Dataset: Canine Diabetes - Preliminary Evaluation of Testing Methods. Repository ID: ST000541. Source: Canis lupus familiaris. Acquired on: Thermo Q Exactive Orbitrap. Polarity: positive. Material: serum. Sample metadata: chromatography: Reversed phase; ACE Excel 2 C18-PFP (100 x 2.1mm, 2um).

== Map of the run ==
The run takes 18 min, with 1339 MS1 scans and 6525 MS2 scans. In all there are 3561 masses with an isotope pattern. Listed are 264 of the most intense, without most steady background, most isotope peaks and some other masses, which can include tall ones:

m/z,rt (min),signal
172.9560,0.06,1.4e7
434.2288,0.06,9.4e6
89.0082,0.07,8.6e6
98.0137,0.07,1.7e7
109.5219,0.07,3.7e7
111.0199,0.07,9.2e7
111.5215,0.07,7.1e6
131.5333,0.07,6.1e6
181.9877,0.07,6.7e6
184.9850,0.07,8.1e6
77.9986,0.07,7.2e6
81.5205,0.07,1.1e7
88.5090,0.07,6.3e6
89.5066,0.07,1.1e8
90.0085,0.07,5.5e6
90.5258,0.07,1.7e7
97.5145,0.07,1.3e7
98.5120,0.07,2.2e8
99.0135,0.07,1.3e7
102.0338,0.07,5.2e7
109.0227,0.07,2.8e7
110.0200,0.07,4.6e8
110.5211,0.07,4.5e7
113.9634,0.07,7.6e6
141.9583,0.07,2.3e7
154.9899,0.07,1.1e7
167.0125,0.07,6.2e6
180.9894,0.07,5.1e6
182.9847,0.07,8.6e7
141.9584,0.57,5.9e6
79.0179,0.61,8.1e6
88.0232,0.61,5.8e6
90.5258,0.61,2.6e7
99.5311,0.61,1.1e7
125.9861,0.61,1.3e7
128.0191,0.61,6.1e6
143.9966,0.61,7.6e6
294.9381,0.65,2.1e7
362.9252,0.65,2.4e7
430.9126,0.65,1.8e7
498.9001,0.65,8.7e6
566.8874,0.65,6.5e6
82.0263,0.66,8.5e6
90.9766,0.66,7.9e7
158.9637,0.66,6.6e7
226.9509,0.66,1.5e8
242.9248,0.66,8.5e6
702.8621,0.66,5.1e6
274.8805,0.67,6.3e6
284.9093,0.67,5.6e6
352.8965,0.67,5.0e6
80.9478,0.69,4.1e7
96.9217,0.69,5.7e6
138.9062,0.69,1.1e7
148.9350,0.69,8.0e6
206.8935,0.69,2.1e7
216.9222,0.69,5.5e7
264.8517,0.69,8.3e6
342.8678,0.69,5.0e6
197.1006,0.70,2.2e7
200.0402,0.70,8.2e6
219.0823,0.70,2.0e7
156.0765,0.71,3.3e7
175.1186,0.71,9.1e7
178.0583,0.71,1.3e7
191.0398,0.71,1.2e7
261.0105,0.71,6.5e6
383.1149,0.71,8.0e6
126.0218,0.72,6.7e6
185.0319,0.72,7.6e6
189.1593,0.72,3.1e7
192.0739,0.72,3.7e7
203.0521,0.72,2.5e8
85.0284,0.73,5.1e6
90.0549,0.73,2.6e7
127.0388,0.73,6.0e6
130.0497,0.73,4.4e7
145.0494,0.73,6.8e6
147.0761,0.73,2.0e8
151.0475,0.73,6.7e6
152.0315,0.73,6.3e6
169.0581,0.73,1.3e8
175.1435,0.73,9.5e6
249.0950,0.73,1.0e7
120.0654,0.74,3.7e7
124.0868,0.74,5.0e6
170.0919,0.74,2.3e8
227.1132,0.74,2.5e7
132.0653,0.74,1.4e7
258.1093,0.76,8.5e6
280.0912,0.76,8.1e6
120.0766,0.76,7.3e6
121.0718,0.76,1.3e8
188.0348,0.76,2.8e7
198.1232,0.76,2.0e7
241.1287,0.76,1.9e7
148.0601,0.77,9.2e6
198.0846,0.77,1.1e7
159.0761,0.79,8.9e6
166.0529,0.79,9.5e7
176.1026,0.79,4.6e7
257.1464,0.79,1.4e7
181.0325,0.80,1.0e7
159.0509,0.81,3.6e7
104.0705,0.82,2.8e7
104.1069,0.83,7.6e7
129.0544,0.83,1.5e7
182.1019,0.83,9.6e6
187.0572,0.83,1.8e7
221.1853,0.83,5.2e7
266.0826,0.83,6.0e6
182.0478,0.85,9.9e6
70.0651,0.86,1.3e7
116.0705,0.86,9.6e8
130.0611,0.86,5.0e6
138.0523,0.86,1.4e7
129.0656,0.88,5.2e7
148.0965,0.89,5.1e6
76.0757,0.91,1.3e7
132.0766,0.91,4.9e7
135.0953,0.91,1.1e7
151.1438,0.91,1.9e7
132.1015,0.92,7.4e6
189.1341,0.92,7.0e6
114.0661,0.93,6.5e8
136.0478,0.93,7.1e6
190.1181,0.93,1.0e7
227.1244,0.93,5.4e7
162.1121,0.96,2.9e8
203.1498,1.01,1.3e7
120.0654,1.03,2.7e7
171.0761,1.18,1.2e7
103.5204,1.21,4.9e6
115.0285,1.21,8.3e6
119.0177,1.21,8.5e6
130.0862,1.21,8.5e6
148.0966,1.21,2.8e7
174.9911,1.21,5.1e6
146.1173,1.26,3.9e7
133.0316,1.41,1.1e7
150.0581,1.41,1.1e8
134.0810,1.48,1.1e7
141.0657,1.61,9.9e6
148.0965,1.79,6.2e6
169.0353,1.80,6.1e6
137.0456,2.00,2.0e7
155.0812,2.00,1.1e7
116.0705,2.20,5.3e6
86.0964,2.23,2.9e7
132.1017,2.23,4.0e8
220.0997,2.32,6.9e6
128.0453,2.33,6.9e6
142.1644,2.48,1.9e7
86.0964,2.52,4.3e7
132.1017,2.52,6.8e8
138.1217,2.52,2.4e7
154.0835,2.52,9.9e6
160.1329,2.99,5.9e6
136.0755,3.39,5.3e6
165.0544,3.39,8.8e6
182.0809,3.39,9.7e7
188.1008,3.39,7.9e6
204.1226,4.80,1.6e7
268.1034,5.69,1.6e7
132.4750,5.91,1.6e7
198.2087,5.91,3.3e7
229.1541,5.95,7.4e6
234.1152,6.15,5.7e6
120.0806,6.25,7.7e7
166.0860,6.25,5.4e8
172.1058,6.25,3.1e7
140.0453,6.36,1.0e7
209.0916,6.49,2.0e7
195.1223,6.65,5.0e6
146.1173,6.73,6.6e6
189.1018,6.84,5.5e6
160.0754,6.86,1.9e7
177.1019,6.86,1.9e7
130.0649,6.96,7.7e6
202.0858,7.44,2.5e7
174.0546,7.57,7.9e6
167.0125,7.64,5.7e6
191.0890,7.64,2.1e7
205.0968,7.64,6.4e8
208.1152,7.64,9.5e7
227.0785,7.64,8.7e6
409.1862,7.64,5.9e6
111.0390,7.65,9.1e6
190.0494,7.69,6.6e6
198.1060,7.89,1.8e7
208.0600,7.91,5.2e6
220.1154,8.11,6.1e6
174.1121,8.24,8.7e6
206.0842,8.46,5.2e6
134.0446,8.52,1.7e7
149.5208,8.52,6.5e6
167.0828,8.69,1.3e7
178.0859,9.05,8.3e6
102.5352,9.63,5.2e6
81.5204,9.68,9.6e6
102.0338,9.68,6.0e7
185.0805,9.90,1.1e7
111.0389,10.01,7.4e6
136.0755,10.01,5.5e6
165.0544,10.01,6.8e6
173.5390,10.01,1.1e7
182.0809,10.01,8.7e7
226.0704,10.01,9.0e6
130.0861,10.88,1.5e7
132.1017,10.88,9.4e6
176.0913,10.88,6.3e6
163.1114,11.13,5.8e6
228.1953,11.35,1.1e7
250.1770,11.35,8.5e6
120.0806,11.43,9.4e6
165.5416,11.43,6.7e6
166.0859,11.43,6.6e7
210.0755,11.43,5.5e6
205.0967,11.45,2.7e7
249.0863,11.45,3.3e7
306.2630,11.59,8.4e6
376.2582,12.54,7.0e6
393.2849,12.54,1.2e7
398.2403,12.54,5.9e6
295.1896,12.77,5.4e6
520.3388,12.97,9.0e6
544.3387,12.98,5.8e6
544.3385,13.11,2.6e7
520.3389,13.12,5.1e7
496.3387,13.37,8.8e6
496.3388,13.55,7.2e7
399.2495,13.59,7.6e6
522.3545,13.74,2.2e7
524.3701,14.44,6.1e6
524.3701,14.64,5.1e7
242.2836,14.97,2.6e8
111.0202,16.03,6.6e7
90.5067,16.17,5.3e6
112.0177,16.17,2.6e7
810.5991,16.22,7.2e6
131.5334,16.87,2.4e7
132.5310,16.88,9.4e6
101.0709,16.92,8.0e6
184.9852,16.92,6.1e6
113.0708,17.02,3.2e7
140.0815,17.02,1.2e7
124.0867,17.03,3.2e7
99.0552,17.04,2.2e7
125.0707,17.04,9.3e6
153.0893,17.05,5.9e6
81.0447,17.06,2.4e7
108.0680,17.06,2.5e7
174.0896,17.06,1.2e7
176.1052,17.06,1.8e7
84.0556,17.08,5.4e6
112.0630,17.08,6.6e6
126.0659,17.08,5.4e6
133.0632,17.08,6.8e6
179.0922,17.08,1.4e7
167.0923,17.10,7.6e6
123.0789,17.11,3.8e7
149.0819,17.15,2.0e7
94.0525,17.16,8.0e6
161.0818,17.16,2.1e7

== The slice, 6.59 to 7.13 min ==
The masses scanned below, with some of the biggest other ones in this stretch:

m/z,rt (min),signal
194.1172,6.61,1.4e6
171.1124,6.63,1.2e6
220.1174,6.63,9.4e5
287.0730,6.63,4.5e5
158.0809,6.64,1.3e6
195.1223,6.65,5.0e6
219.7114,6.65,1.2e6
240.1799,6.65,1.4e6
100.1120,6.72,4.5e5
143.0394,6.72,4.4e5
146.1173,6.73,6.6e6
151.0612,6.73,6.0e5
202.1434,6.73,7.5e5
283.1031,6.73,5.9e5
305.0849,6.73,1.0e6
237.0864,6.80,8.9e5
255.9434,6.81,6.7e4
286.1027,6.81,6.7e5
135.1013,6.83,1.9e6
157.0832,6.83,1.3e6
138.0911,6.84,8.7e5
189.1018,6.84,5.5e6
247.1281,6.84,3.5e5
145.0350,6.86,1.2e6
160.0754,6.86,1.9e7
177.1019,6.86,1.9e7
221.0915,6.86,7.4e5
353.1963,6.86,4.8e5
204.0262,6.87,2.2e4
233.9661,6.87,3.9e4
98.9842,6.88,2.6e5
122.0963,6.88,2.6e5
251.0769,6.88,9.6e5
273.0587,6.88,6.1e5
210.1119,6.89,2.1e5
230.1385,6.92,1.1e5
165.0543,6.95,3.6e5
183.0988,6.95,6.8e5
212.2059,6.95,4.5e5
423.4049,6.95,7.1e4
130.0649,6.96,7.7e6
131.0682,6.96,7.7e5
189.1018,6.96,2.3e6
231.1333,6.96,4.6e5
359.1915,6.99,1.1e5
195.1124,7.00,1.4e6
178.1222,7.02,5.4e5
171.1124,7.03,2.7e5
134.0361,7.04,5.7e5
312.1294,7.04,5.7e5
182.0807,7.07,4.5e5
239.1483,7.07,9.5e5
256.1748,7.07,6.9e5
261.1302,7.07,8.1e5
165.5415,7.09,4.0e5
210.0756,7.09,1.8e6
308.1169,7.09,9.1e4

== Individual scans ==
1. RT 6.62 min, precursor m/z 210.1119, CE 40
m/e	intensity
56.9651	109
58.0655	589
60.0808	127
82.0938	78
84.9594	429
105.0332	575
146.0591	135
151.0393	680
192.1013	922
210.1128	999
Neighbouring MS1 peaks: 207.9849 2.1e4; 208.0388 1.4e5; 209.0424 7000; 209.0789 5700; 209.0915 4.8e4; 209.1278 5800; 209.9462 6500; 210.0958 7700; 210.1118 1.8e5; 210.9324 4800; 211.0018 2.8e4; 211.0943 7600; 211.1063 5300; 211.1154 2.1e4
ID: Composition C11H16NO3+; not identified further.
Fragment ions: 58.0655 = C3H8N+; 60.0808 = C3H10N+; 105.0332 = C7H5O+; 146.0591 = C9H8NO+; 151.0393 = C8H7O3+ (loss of C3H9N); 192.1013 = C11H14NO2+ (loss of H2O); 210.1128 = C11H16NO3+ precursor

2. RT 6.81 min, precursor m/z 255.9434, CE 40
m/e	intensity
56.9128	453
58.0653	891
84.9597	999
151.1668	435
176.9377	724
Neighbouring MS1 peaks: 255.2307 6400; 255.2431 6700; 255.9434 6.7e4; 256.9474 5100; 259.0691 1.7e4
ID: Reads as inorganic or metal-containing ion.

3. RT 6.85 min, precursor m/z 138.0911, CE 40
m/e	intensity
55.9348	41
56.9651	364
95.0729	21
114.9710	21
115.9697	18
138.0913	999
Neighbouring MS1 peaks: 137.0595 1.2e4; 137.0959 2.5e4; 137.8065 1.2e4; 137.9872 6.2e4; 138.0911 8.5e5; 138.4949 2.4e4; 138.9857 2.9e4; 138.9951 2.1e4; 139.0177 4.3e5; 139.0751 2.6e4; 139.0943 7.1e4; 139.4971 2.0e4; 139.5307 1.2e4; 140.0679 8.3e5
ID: Ion formula probably C8H12NO+. The call may need more than this one scan.

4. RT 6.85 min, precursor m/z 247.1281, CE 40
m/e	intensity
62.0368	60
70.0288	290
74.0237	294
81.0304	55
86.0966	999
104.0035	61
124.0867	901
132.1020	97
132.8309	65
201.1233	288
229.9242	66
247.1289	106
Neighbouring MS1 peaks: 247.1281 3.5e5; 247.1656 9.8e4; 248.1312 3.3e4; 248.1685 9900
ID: Likely formula C10H18N2O5 ([M+H]+, ion C10H19N2O5+).
Candidates for C10H18N2O5 [M+H]+, with the chance of each: beta-Aspartylleucine, CC(C)CC(NC(=O)CC(N)C(=O)O)C(=O)O: 13%; other: 87%
Fragment ions: 70.0288 = C3H4NO+; 74.0237 = C2H4NO2+; 86.0966 = C5H12N+; 132.1020 = C6H14NO2+; 201.1233 = C9H17N2O3+ (loss of CH2O2); 247.1289 = C10H19N2O5+ precursor

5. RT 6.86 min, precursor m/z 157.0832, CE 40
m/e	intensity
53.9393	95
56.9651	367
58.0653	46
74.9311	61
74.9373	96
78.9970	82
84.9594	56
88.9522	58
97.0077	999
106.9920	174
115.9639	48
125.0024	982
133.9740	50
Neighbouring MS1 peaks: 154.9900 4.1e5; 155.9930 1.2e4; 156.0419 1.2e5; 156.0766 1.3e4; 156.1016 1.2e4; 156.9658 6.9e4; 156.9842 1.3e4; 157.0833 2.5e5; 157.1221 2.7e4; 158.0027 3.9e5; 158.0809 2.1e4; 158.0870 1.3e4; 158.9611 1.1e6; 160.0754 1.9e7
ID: Composition C6H14NaO3+; not identified further. Another ion of the same compound would help confirm this. Some main peaks are unassigned, so the spectrum may be mixed.

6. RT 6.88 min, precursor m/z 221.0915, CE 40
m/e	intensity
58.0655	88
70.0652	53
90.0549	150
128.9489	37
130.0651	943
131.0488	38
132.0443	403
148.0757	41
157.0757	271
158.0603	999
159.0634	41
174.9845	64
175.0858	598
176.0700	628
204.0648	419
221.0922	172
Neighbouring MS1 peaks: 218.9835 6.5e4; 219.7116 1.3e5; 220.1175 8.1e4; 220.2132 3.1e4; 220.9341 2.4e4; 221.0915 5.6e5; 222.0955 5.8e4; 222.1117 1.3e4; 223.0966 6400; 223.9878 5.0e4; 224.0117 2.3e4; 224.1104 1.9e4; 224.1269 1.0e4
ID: [M+H]+ of C11H12N2O3; best candidate, uncertain: Oxindolylalanine, NC(CC1C(=O)Nc2ccccc21)C(=O)O.
Candidates for C11H12N2O3 [M+H]+, with the chance of each: Oxindolylalanine, NC(CC1C(=O)Nc2ccccc21)C(=O)O: 58%; 2-amino-3-(5-hydroxy-1H-indol-4-yl)propanoic acid, NC(Cc1c(O)ccc2[nH]ccc12)C(=O)O: 4%; 3-(4-oxo-2,3-dihydro-1H-quinazolin-2-yl)propanoic acid, O=C(O)CCC1NC(=O)c2ccccc2N1: 3%; other: 35%
Fragment ions: 58.0655 = C3H8N+; 70.0652 = C4H8N+; 90.0549 = C3H8NO2+; 130.0651 = C9H8N+ (loss of C2H5NO3); 132.0443 = C8H6NO+ (loss of C3H7NO2); 148.0757 = C9H10NO+ (loss of C2H3NO2); 157.0757 = C10H9N2+ (loss of CH2O2 + H2O); 158.0603 = C10H8NO+ (loss of CH5NO2); 175.0858 = C10H11N2O+ (loss of CH2O2); 176.0700 = C10H10NO2+ (loss of CH3NO); 204.0648 = C11H10NO3+ (loss of NH3); 221.0922 = C11H13N2O3+ precursor

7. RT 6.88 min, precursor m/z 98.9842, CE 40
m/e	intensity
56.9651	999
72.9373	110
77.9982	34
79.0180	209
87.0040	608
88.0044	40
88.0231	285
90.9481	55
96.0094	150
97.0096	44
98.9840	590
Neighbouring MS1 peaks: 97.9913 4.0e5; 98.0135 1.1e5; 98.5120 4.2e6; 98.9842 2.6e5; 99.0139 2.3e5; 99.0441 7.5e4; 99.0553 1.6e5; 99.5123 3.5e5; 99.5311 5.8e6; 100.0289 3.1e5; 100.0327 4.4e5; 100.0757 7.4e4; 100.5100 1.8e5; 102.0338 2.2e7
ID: Ion formula probably C2H4KO2+. Some main peaks are unassigned, so the spectrum may be mixed. The spectrum may be mixed.

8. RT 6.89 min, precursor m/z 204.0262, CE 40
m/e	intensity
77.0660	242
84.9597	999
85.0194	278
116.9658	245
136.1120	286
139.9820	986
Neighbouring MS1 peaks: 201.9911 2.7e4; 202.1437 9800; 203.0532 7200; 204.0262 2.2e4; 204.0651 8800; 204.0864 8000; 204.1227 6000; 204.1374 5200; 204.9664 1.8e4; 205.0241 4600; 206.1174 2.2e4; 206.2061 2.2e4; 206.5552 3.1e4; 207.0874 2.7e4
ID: Reads as inorganic or metal-containing ion. The spectrum may be mixed.

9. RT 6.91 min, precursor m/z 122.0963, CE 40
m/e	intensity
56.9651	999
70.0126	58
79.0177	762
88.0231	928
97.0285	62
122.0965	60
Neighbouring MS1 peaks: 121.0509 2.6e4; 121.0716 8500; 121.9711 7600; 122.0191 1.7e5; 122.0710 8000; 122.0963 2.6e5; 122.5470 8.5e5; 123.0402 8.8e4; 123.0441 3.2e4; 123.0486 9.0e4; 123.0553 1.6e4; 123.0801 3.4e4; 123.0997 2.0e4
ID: Ion formula probably C8H12N+. The call may need more than this one scan. Some main peaks are unassigned, so the spectrum may be mixed. The spectrum may be mixed.

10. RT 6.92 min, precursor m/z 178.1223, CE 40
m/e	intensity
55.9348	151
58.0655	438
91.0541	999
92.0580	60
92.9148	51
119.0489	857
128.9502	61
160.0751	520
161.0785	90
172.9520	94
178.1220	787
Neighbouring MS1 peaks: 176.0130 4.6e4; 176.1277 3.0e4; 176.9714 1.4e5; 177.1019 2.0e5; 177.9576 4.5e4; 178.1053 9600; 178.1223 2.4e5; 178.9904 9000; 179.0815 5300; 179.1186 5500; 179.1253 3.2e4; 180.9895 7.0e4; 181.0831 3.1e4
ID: Composition C11H16NO+; not identified further.
Candidates for C11H16NO [M]+, with the chance of each: (2-formylphenyl)methyl-trimethylazanium, C[N+](C)(C)Cc1ccccc1C=O: 40%; trimethyl(phenacyl)azanium, C[N+](C)(C)CC(=O)c1ccccc1: 23%; other: 37%
Fragment ions: 58.0655 = C3H8N+; 91.0541 = C7H7+ (loss of C4H9NO); 119.0489 = C8H7O+ (loss of C3H9N); 178.1220 = C11H16NO+ precursor

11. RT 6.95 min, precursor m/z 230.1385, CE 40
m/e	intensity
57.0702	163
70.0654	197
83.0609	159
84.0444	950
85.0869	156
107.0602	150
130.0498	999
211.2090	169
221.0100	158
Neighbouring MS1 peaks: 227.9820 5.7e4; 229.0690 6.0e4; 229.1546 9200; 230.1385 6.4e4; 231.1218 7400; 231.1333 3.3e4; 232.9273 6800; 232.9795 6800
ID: Composition C11H20NO4+; not identified further.
Fragment ions: 57.0702 = C4H9+; 70.0654 = C4H8N+; 84.0444 = C4H6NO+; 130.0498 = C5H8NO3+

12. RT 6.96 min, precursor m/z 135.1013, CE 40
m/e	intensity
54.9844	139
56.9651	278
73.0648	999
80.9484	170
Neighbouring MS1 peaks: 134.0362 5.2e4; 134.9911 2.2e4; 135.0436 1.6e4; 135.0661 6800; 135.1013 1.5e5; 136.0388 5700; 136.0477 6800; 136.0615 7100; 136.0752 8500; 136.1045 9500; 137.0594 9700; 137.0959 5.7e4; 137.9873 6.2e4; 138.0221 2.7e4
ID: Likely formula C6H14O3 ([M+H]+, ion C6H15O3+).
Candidates for C6H14O3 [M+H]+, with the chance of each: 2-(2-Ethoxyethoxy)ethanol, CCOCCOCCO: 41%; other: 59%
Fragment ions: 73.0648 = C4H9O+ (loss of C2H6O2)

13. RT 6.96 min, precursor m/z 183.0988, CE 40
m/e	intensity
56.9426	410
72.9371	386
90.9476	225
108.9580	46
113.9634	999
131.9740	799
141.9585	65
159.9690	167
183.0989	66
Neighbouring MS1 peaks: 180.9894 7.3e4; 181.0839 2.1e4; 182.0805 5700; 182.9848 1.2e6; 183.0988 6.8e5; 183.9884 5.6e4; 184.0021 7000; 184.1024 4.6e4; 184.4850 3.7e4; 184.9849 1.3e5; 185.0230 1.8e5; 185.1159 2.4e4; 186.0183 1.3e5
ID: Reads as inorganic or metal-containing ion. The spectrum may be mixed.

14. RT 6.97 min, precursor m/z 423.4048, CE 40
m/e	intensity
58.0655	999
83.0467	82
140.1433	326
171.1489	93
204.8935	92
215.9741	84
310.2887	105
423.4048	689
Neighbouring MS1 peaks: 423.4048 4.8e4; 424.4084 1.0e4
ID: Tentative formulas, best first: C25H51N4O+, score 0.71. The first would be C25H50N4O as [M+H]+. Under C25H51N4O+: assigned ions: 171.1489 C9H19N2O+, 140.1433 C9H18N+, 58.0655 C3H8N+.

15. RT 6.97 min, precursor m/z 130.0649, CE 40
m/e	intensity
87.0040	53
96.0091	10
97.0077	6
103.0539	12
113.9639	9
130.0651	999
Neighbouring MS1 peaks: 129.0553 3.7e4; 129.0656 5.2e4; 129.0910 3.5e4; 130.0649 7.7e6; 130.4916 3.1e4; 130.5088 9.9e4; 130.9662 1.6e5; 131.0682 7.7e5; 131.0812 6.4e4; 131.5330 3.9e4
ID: Losses from the precursor: HCN to 103.0539.

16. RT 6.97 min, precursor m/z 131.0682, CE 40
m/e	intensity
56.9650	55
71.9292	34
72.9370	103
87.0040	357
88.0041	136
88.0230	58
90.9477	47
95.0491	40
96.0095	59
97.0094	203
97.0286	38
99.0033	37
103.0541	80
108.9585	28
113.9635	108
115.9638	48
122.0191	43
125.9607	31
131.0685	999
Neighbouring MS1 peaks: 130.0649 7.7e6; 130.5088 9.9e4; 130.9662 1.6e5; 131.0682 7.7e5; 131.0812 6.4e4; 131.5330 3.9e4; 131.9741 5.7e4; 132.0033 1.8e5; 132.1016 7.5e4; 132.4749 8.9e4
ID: Not annotated.

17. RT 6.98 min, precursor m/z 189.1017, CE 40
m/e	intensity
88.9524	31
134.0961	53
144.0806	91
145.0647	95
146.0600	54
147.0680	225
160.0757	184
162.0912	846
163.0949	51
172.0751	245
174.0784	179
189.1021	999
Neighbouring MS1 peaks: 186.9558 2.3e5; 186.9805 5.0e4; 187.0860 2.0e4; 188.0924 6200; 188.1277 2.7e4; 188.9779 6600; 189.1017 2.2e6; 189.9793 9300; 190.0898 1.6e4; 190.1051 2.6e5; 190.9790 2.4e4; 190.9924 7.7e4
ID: Composition C11H13N2O+; not identified further.
Fragment ions: 134.0961 = C9H12N+ (loss of C2HNO); 144.0806 = C10H10N+ (loss of CH3NO); 145.0647 = C10H9O+ (loss of CH4N2); 146.0600 = C9H8NO+ (loss of C2H5N); 147.0680 = C9H9NO+•; 160.0757 = C10H10NO+ (loss of CH3N); 162.0912 = C10H12NO+ (loss of HCN); 172.0751 = C11H10NO+ (loss of NH3); 174.0784 = C10H10N2O+•; 189.1021 = C11H13N2O+ precursor

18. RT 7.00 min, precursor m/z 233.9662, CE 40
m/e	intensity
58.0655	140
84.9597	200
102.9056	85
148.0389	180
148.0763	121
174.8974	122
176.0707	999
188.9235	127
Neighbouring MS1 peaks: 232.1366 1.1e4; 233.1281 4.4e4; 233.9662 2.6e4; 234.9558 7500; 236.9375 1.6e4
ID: No confident match or formula.

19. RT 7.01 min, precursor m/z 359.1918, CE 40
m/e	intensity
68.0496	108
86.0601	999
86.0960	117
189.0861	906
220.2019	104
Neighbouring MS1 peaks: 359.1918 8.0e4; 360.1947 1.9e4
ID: Unknown.

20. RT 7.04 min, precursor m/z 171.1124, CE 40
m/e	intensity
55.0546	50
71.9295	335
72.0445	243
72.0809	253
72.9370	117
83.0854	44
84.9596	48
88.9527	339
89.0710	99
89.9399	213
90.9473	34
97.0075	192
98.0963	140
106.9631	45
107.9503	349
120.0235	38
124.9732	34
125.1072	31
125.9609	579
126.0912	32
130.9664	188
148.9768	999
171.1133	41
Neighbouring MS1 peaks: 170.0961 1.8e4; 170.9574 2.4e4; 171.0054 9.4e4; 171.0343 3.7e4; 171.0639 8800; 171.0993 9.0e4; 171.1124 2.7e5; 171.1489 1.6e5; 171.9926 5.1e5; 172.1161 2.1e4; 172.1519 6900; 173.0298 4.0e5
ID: Likely formula C8H14N2O2 ([M+H]+, ion C8H15N2O2+). Some main peaks are unassigned, so the spectrum may be mixed. The spectrum may be mixed.

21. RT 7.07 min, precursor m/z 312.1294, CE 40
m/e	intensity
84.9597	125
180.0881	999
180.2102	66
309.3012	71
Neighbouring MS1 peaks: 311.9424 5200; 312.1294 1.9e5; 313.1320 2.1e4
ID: Likely formula C12H17N5O5 ([M+H]+, ion C12H18N5O5+).
Candidates for C12H17N5O5 [M+H]+, with the chance of each: N2,N2-Dimethylguanosine, CN(C)c1nc2c(ncn2C2OC(CO)C(O)C2O)c(=O)[nH]1: 41%; OCCNc1ncnc2c1ncn2C1OC(CO)C(O)C1O: 4%; other: 55%
Fragment ions: 180.0881 = C7H10N5O+

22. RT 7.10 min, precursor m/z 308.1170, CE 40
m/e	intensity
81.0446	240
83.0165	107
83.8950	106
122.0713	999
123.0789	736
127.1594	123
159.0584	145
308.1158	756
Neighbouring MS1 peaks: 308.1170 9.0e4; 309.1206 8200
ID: Unassigned.

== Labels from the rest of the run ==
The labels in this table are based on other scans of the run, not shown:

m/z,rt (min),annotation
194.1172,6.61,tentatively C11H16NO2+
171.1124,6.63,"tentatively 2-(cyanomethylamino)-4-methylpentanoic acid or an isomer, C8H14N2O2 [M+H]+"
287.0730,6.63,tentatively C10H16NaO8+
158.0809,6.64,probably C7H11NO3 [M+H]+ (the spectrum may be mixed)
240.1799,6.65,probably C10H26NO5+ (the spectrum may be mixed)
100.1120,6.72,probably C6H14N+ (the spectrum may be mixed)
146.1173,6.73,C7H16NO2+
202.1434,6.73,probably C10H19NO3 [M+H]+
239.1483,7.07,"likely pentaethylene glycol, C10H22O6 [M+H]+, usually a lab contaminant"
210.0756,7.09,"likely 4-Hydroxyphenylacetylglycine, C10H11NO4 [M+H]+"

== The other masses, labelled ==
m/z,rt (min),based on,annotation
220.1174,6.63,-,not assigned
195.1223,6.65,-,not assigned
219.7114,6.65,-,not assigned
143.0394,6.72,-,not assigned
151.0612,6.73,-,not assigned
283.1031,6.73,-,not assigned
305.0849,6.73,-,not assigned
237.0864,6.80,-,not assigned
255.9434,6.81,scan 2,probably an inorganic or metal-containing ion
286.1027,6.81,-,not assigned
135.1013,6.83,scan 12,probably C6H14O3 [M+H]+
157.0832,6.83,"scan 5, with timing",probably [M+Na]+ of the molecule that gives 135.1013 (C6H14O3)
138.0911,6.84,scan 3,tentatively C8H12NO+
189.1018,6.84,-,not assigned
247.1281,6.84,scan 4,probably C10H18N2O5 [M+H]+
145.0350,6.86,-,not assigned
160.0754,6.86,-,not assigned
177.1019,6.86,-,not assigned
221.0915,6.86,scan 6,"tentatively Oxindolylalanine, C11H12N2O3 [M+H]+"
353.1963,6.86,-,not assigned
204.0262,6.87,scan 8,probably an inorganic or metal-containing ion
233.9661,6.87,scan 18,not assigned
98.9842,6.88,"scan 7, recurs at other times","tentatively C2H4KO2+ (the spectrum may be mixed) (perhaps background, or a peak's tail)"
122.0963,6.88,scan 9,tentatively C8H12N+ (the spectrum may be mixed)
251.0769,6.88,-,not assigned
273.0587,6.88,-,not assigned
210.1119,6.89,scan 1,C11H16NO3+
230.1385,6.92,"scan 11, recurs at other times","C11H20NO4+ (perhaps background, or a peak's tail)"
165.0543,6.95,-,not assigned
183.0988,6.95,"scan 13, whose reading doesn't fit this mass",not assigned
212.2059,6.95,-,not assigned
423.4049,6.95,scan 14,not assigned
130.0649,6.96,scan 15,not assigned
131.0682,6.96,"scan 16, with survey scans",probably an isotope peak of 130.0649
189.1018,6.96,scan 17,C11H13N2O+
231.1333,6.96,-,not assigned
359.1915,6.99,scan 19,not assigned
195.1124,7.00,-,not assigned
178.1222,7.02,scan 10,C11H16NO+
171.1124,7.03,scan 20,probably C8H14N2O2 [M+H]+ (the spectrum may be mixed)
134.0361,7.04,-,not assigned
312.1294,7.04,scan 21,probably C12H17N5O5 [M+H]+
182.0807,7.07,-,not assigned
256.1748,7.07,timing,"probably [M+NH4]+ of the molecule that gives 239.1483 (likely pentaethylene glycol), usually a lab contaminant"
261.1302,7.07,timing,"probably [M+Na]+ of the molecule that gives 239.1483 (likely pentaethylene glycol), usually a lab contaminant"
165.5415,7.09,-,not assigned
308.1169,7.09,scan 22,not assigned

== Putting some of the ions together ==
- At 6.83 min, 2 masses probably come from one molecule, C6H14O3: 135.1013 [M+H]+ and 157.0832 [M+Na]+.
- At 7.07 min, 3 masses probably come from one molecule, likely pentaethylene glycol (C10H22O6), usually a lab contaminant: 239.1483 [M+H]+, 261.1302 [M+Na]+ and 256.1748 [M+NH4]+.